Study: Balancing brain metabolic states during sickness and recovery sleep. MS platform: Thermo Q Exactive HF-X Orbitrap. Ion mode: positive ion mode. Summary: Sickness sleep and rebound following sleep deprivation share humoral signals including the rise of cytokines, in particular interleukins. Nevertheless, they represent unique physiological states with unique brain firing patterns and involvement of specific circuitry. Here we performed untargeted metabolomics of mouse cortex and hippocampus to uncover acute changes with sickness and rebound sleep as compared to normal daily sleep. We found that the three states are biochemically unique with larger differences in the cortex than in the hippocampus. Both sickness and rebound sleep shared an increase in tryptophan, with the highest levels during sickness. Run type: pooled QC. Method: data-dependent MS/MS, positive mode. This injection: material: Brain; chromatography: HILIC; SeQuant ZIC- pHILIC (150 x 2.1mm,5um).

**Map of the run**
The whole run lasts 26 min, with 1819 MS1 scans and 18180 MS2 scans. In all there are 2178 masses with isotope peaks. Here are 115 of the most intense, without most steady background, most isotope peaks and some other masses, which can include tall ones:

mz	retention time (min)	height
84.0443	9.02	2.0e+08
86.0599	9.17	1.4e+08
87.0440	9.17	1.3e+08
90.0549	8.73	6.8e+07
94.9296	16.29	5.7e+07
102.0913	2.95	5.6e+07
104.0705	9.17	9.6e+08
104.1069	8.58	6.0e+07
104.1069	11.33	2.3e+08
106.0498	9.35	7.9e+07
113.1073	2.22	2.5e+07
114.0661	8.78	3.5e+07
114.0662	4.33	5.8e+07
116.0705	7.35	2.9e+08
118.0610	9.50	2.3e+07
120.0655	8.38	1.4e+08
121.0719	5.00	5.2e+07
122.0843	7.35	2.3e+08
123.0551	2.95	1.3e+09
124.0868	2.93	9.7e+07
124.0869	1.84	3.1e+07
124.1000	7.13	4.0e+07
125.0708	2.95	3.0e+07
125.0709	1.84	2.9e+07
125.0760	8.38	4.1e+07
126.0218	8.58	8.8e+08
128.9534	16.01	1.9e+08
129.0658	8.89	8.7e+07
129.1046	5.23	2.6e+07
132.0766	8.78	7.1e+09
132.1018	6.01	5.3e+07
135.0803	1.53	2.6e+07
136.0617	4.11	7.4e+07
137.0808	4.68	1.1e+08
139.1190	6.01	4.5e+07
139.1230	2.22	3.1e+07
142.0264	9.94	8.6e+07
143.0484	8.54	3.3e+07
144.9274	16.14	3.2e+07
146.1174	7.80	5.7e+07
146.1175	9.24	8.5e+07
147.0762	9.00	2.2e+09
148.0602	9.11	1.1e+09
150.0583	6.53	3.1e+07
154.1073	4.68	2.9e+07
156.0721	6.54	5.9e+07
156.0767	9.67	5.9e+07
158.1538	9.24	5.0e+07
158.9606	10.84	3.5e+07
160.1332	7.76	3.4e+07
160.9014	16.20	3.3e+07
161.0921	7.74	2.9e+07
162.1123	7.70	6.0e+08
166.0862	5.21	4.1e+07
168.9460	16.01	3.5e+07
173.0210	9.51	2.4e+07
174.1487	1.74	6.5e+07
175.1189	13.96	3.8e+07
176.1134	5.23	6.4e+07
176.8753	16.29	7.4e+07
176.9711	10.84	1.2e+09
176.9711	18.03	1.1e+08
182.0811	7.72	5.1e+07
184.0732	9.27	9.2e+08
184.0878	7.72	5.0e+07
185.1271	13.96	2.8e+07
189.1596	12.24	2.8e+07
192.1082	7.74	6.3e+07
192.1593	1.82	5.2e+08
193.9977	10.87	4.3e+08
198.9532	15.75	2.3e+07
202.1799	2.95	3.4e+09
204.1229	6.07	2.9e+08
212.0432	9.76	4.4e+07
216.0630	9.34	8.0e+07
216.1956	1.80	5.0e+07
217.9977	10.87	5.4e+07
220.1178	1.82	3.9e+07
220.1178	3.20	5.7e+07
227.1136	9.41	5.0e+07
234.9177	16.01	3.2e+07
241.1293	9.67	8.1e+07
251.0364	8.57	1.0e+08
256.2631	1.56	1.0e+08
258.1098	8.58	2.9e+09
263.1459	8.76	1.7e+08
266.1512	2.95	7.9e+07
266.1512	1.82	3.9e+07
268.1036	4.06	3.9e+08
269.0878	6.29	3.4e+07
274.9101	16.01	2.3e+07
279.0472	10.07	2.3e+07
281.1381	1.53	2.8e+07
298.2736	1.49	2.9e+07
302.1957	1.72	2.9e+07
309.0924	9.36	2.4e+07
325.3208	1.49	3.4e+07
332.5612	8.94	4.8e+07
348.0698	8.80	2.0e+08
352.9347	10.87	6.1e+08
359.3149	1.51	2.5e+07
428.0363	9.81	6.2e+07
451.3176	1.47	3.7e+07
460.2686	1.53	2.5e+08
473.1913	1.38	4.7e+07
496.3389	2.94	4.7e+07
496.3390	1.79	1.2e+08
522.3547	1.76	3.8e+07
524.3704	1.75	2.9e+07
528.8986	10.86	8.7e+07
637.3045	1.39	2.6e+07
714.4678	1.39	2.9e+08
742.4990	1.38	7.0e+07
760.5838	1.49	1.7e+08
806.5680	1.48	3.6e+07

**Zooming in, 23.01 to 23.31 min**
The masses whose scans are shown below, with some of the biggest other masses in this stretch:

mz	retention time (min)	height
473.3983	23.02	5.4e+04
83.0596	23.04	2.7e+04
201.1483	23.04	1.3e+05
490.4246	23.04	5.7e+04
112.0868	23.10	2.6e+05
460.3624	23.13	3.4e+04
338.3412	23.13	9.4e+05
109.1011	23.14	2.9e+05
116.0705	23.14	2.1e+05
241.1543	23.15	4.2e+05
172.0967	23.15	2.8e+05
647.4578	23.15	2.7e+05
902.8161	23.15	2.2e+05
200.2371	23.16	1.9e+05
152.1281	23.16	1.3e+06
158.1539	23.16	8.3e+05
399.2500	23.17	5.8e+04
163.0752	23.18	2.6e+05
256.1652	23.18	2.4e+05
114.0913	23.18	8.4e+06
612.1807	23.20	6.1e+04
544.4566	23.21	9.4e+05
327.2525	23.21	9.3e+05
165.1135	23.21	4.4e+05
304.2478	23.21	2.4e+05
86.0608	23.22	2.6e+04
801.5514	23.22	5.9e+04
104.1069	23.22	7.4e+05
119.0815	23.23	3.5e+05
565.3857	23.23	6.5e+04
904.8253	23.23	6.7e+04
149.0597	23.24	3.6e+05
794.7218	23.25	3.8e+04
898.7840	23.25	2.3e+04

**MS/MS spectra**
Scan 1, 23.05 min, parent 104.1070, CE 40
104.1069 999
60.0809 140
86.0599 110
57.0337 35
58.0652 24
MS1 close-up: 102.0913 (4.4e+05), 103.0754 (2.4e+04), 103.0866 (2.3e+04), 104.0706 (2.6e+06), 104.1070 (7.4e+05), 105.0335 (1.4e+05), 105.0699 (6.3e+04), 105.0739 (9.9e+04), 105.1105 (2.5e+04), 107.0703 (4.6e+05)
[M]+ of C5H14NO; probably Choline, C[N+](C)(C)CCO or a near isomer. (p = 0.83) The spectrum may be mixed.
Fragment ions:
57.0337 C3H5O+
58.0652 C3H8N+
60.0809 C3H10N+
104.1069 precursor
Ranked candidates for C5H14NO [M]+:
0.45 Choline, C[N+](C)(C)CCO
0.55 none of these

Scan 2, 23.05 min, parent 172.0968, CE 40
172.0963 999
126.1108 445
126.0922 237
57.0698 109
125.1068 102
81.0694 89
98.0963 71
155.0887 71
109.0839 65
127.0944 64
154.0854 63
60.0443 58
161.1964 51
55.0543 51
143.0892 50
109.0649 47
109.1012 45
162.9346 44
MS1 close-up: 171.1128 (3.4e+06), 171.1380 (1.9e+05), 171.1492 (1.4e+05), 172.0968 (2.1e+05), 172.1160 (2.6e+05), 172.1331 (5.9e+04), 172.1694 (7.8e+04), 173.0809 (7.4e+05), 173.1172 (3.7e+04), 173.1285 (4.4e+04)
Ion formula C8H14NO3+; adduct and structure open. The spectrum may be mixed.

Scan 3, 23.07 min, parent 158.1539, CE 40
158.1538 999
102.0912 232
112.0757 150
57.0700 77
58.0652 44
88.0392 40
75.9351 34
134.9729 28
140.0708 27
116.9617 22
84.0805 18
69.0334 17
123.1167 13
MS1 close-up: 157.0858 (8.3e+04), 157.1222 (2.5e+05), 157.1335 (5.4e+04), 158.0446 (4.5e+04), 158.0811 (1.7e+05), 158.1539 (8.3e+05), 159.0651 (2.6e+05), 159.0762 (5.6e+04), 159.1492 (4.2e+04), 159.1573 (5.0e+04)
Ion formula C9H20NO+; adduct and structure open. (p = 0.95).
Fragment ions:
57.0700 C4H9+
58.0652 C3H8N+
69.0334 C4H5O+
84.0805 C5H10N+
102.0912 C5H12NO+
123.1167 C9H15+
158.1538 precursor

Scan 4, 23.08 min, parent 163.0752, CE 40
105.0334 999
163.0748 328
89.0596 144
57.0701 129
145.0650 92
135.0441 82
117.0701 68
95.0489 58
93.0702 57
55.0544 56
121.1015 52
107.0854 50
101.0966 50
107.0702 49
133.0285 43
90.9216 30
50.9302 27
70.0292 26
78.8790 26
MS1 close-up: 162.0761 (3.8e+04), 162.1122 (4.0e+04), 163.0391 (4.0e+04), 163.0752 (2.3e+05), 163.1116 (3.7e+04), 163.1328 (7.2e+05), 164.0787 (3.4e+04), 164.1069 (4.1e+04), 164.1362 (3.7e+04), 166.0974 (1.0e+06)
Ion formula C10H11O2+; adduct and structure open. (p = 1.00).
Fragment ions:
55.0544 C4H7+
93.0702 C7H9+
95.0489 C6H7O+
105.0334 C7H5O+
107.0854 C8H11+
117.0701 C9H9+
133.0285 C8H5O2+
135.0441 C8H7O2+
145.0650 C10H9O+
163.0748 precursor
Ranked candidates for C10H10O2 [M+H]+:
0.18 Benzoylacetone, CC(=O)CC(=O)c1ccccc1
0.82 none of these

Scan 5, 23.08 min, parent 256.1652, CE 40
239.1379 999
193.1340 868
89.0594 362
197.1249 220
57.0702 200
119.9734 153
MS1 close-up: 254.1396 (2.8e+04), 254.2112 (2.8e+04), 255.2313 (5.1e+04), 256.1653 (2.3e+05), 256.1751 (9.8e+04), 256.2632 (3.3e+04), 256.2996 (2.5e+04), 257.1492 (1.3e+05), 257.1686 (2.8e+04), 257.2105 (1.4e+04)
C12H22N3O3+; most likely C12H18N2O3 as [M+NH4]+. No structure assigned. (p = 0.89).
Fragment ions:
57.0702 C4H9+
193.1340 C11H17N2O+
239.1379 C12H19N2O3+

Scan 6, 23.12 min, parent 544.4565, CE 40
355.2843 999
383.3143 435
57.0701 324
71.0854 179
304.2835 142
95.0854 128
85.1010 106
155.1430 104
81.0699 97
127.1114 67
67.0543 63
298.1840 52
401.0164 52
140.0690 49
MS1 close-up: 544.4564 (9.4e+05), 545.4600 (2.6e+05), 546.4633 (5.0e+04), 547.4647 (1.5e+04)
C31H62NO6+; most likely C31H58O6 as [M+NH4]+. No structure assigned. (p = 0.98).
Fragment ions:
57.0701 C4H9+
67.0543 C5H7+
71.0854 C5H11+
81.0699 C6H9+
85.1010 C6H13+
95.0854 C7H11+
127.1114 C8H15O+
155.1430 C10H19O+
304.2835 C17H38NO3+
355.2843 C21H39O4+
383.3143 C23H43O4+

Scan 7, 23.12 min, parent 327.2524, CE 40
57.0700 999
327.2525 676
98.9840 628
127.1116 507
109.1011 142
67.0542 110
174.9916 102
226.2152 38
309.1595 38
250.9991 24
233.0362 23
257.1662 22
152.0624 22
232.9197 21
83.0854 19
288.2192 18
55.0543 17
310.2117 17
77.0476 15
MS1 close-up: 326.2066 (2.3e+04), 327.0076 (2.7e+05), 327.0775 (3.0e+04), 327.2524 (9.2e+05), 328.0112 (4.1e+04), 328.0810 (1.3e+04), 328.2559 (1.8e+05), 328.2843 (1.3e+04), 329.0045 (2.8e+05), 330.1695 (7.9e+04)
Ion formula C19H35O4+; adduct and structure open. May be an in-source fragment. (p = 0.97).
Fragment ions:
57.0700 C4H9+
67.0542 C5H7+
109.1011 C8H13+
127.1116 C8H15O+
327.2525 precursor

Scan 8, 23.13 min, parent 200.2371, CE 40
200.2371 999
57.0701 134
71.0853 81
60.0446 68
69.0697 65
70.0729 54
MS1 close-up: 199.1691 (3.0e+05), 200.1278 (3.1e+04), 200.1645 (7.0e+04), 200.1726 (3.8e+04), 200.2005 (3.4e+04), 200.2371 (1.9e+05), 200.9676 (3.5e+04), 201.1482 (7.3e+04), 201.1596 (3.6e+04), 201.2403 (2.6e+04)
Ion formula C13H30N+; adduct and structure open. (p = 0.99).
Fragment ions:
57.0701 C4H9+
69.0697 C5H9+
71.0853 C5H11+
200.2371 precursor

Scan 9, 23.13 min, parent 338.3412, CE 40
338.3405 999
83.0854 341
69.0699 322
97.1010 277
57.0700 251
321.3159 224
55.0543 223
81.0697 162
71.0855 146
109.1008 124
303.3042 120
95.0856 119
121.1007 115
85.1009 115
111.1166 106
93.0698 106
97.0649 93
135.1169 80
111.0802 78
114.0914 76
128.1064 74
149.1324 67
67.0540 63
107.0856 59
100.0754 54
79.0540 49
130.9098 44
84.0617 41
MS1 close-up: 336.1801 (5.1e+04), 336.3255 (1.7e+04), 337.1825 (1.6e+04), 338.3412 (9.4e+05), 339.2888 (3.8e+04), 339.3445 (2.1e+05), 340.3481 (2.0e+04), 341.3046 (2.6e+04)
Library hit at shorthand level: FA 22:1 amide | C22H43NO | [M+H]+.
Fragment ions:
55.0543 C4H7+
57.0700 C4H9+
67.0540 C5H7+
69.0699 C5H9+
71.0855 C5H11+
79.0540 C6H7+
81.0697 C6H9+
83.0854 C6H11+
85.1009 C6H13+
93.0698 C7H9+
95.0856 C7H11+
97.0649 C6H9O+
97.1010 C7H13+
100.0754 C5H10NO+
107.0856 C8H11+
109.1008 C8H13+
111.0802 C7H11O+
111.1166 C8H15+
114.0914 C6H12NO+
121.1007 C9H13+
128.1064 C7H14NO+
135.1169 C10H15+
149.1324 C11H17+
303.3042 C22H39+
321.3159 C22H41O+
338.3405 precursor

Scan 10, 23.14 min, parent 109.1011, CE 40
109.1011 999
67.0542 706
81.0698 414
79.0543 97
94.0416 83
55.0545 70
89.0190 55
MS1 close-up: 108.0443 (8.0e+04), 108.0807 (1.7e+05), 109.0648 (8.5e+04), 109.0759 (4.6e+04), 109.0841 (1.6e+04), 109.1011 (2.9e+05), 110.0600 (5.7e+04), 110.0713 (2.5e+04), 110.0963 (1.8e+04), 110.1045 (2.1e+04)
Ion formula C8H13+; adduct and structure open. (p = 1.00).
Fragment ions:
55.0545 C4H7+
67.0542 C5H7+
79.0543 C6H7+
81.0698 C6H9+
109.1011 precursor

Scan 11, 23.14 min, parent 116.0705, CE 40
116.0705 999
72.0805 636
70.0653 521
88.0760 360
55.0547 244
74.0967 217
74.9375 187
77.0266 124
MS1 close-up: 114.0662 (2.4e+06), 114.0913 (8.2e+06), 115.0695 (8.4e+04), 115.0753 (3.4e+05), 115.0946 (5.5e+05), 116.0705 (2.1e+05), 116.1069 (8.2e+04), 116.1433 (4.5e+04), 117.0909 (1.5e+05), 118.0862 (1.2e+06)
Ion formula C5H10NO2+; adduct and structure open. (p = 0.98).
Fragment ions:
55.0547 C4H7+
70.0653 C4H8N+
72.0805 C4H10N+
88.0760 C4H10NO+
116.0705 precursor

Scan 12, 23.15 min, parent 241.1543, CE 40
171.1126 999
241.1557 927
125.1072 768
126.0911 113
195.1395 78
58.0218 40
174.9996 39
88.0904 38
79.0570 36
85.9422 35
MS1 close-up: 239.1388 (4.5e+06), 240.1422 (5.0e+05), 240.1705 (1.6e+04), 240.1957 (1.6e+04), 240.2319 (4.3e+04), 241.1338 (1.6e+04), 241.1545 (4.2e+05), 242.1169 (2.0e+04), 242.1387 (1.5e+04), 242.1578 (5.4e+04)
Ion formula C12H21N2O3+; adduct and structure open. (p = 0.91). Likely class: Carboxylic acids and derivatives.
Fragment ions:
125.1072 C7H13N2+
126.0911 C7H12NO+
171.1126 C8H15N2O2+
241.1557 precursor

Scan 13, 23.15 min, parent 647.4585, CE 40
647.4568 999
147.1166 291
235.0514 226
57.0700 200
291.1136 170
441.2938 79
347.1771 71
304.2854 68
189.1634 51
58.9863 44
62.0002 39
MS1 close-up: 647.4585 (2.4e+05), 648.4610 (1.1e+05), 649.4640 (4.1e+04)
C42H64O3P+; most likely C42H63O3P as [M+H]+. No structure assigned. (p = 0.94).
Fragment ions:
57.0700 C4H9+
147.1166 C11H15+
189.1634 C14H21+
235.0514 C12H12O3P+
291.1136 C16H20O3P+
347.1771 C20H28O3P+
647.4568 precursor

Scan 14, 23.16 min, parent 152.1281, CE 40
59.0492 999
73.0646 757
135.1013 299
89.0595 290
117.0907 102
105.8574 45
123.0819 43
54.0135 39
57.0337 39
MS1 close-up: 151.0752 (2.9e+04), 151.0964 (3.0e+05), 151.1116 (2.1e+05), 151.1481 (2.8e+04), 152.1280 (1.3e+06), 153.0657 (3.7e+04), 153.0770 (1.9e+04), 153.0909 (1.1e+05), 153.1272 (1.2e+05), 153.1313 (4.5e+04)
C6H18NO3+; most likely C6H14O3 as [M+NH4]+. No structure assigned. (p = 0.96).
Fragment ions:
59.0492 C3H7O+
73.0646 C4H9O+
89.0595 C4H9O2+
117.0907 C6H13O2+
135.1013 C6H15O3+

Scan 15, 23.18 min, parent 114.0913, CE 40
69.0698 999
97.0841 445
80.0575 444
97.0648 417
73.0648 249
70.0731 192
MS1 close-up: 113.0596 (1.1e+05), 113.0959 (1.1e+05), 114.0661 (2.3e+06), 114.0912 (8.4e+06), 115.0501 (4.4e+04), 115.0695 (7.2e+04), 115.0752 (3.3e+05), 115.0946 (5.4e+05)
Ion formula C6H12NO+; adduct and structure open. (p = 1.00).
Fragment ions:
69.0698 C5H9+
73.0648 C4H9O+
97.0648 C6H9O+

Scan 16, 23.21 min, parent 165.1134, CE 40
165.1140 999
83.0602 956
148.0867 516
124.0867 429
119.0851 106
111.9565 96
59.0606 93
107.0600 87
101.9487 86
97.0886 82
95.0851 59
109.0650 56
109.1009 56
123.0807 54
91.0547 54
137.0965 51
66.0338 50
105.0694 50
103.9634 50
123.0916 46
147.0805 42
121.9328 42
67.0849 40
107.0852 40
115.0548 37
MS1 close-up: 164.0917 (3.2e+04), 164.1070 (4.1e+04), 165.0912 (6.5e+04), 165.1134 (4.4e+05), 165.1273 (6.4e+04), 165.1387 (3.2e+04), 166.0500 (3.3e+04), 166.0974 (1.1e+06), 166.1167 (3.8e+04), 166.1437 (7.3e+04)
Ion formula C8H13N4+; adduct and structure open. (p = 1.00).
Fragment ions:
59.0606 C2H7N2+
66.0338 C4H4N+
83.0602 C4H7N2+
107.0600 C6H7N2+
123.0916 C7H11N2+
124.0867 C6H10N3+
148.0867 C8H10N3+
165.1140 precursor

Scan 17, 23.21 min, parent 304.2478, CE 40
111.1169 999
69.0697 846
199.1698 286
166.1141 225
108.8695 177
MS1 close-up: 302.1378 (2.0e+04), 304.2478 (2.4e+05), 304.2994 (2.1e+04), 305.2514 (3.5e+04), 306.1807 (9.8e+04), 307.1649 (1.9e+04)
Ion formula C16H34NO4+; adduct and structure open. (p = 1.00).
Fragment ions:
69.0697 C5H9+
111.1169 C8H15+
199.1698 C12H23O2+
Ranked candidates for C16H30O4 [M+NH4]+:
0.48 2,2,4-Trimethyl-1,3-pentadienol diisobutyrate, CC(C)C(=O)OCC(C)(C)C(OC(=O)C(C)C)C(C)C
0.04 2,4,4-trimethylpentane-1,3-diyl bis(2-methylpropanoate), CC(C)C(=O)OCC(C)C(OC(=O)C(C)C)C(C)(C)C
0.48 none of these

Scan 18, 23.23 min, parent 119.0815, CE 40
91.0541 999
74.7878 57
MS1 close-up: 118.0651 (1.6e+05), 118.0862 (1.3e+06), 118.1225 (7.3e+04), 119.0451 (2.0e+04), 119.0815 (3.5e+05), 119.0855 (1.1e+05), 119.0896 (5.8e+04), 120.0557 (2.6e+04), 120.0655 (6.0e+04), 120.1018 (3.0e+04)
Ion formula C4H11N2O2+; adduct and structure open. Another ion of the same compound would help confirm this. Much of the strong signal is not assigned to this ion.

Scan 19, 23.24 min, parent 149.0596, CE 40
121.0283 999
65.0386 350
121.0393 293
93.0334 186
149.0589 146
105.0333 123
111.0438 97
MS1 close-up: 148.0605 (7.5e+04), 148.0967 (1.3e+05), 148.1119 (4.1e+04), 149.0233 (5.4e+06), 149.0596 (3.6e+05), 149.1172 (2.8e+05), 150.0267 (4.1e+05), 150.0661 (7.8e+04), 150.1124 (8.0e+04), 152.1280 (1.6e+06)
Ion formula C9H9O2+; adduct and structure open. (p = 1.00).
Fragment ions:
65.0386 C5H5+
93.0334 C6H5O+
105.0333 C7H5O+
111.0438 C6H7O2+
121.0283 C7H5O2+
149.0589 precursor
Ranked candidates for C9H10O3 [M+H-H2O]+:
0.20 Ethyl salicylate, CCOC(=O)c1ccccc1O
0.03 2-Ethoxybenzoic acid, CCOc1ccccc1C(=O)O
0.77 none of these

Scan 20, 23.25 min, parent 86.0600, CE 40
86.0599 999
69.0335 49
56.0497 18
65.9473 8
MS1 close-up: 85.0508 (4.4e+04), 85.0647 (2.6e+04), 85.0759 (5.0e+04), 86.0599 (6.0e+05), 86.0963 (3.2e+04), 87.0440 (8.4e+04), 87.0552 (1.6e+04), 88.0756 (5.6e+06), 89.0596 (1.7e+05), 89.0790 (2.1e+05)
Ion formula C4H8NO+; adduct and structure open. (p = 0.99).
Fragment ions:
56.0497 C3H6N+
69.0335 C4H5O+
86.0599 precursor

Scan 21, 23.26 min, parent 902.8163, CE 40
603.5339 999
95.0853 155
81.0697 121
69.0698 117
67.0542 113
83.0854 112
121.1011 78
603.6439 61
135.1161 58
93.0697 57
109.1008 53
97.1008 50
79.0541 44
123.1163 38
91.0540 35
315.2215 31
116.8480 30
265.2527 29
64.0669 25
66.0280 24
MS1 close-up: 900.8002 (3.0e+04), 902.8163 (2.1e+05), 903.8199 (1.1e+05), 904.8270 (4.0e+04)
Lipid: TG 54:3 (C57H104O6, [M+NH4]+).
Fragment ions:
67.0542 C5H7+
69.0698 C5H9+
79.0541 C6H7+
81.0697 C6H9+
83.0854 C6H11+
93.0697 C7H9+
95.0853 C7H11+
97.1008 C7H13+
109.1008 C8H13+
121.1011 C9H13+
135.1161 C10H15+
603.5339 C39H71O4+
603.6439 C42H83O+

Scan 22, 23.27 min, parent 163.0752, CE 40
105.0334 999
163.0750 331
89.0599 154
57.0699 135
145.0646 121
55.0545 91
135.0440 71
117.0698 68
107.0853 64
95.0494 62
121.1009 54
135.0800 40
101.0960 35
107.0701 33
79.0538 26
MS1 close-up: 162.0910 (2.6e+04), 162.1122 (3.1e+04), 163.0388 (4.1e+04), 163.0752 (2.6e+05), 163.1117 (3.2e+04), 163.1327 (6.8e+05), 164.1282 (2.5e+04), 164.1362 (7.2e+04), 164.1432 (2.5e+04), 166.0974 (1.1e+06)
Ion formula C10H11O2+; adduct and structure open. (p = 1.00).
Fragment ions:
55.0545 C4H7+
95.0494 C6H7O+
105.0334 C7H5O+
107.0853 C8H11+
117.0698 C9H9+
135.0440 C8H7O2+
145.0646 C10H9O+
163.0750 precursor
Ranked candidates for C10H10O2 [M+H]+:
0.18 Benzoylacetone, CC(=O)CC(=O)c1ccccc1
0.82 none of these

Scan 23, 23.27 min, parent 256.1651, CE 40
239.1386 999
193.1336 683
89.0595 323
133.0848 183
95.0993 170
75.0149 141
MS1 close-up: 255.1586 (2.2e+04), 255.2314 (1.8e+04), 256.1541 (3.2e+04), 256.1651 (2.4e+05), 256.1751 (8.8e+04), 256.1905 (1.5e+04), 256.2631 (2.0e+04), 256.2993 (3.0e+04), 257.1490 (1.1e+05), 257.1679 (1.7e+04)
C12H22N3O3+; most likely C12H18N2O3 as [M+NH4]+. No structure assigned. This scan alone may not settle the call. (p = 0.87).
Fragment ions:
193.1336 C11H17N2O+
239.1386 C12H19N2O3+

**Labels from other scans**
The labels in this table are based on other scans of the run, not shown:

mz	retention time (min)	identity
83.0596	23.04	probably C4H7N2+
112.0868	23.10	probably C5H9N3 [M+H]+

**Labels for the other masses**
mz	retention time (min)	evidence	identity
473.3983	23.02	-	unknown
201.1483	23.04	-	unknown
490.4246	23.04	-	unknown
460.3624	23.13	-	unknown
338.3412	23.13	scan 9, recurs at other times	putatively FA 22:1 amide, C22H43NO [M+H]+, usually a lab contaminant (perhaps background, or a peak's tail)
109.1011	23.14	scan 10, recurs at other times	C8H13+ (perhaps background, or a peak's tail)
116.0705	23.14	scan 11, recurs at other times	C5H10NO2+ (perhaps background, or a peak's tail)
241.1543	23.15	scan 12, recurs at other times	C12H21N2O3+ (perhaps background, or a peak's tail)
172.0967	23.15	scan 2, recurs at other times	probably C8H14NO3+ (the spectrum may be mixed) (perhaps background, or a peak's tail)
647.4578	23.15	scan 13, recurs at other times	probably C42H63O3P [M+H]+ (perhaps background, or a peak's tail)
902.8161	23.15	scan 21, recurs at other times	TG 54:3, C57H104O6 [M+NH4]+ (perhaps background, or a peak's tail)
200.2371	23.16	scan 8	C13H30N+
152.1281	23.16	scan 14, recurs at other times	probably C6H14O3 [M+NH4]+ (perhaps background, or a peak's tail)
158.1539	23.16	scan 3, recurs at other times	C9H20NO+ (perhaps background, or a peak's tail)
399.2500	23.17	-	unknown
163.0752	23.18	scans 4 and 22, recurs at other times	C10H11O2+ (perhaps background, or a peak's tail)
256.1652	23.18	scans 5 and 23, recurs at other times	probably C12H18N2O3 [M+NH4]+ (perhaps background, or a peak's tail)
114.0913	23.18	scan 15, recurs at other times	C6H12NO+ (perhaps background, or a peak's tail)
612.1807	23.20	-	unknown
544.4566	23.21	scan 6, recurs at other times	probably C31H58O6 [M+NH4]+ (perhaps background, or a peak's tail)
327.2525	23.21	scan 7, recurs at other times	probably C19H35O4+ (perhaps background, or a peak's tail)
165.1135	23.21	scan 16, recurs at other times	C8H13N4+ (perhaps background, or a peak's tail)
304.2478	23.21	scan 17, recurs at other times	C16H34NO4+ (perhaps background, or a peak's tail)
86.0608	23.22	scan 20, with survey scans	probably an isotope peak of 84.0637, and not the ion that its scan alone suggests
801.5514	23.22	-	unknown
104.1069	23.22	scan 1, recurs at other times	likely Choline or an isomer, C5H14NO [M]+ (the spectrum may be mixed) (perhaps background, or a peak's tail)
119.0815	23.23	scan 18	probably C4H11N2O2+ (the spectrum may be mixed)
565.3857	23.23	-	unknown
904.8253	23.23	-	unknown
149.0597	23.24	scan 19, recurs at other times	C9H9O2+ (perhaps background, or a peak's tail)
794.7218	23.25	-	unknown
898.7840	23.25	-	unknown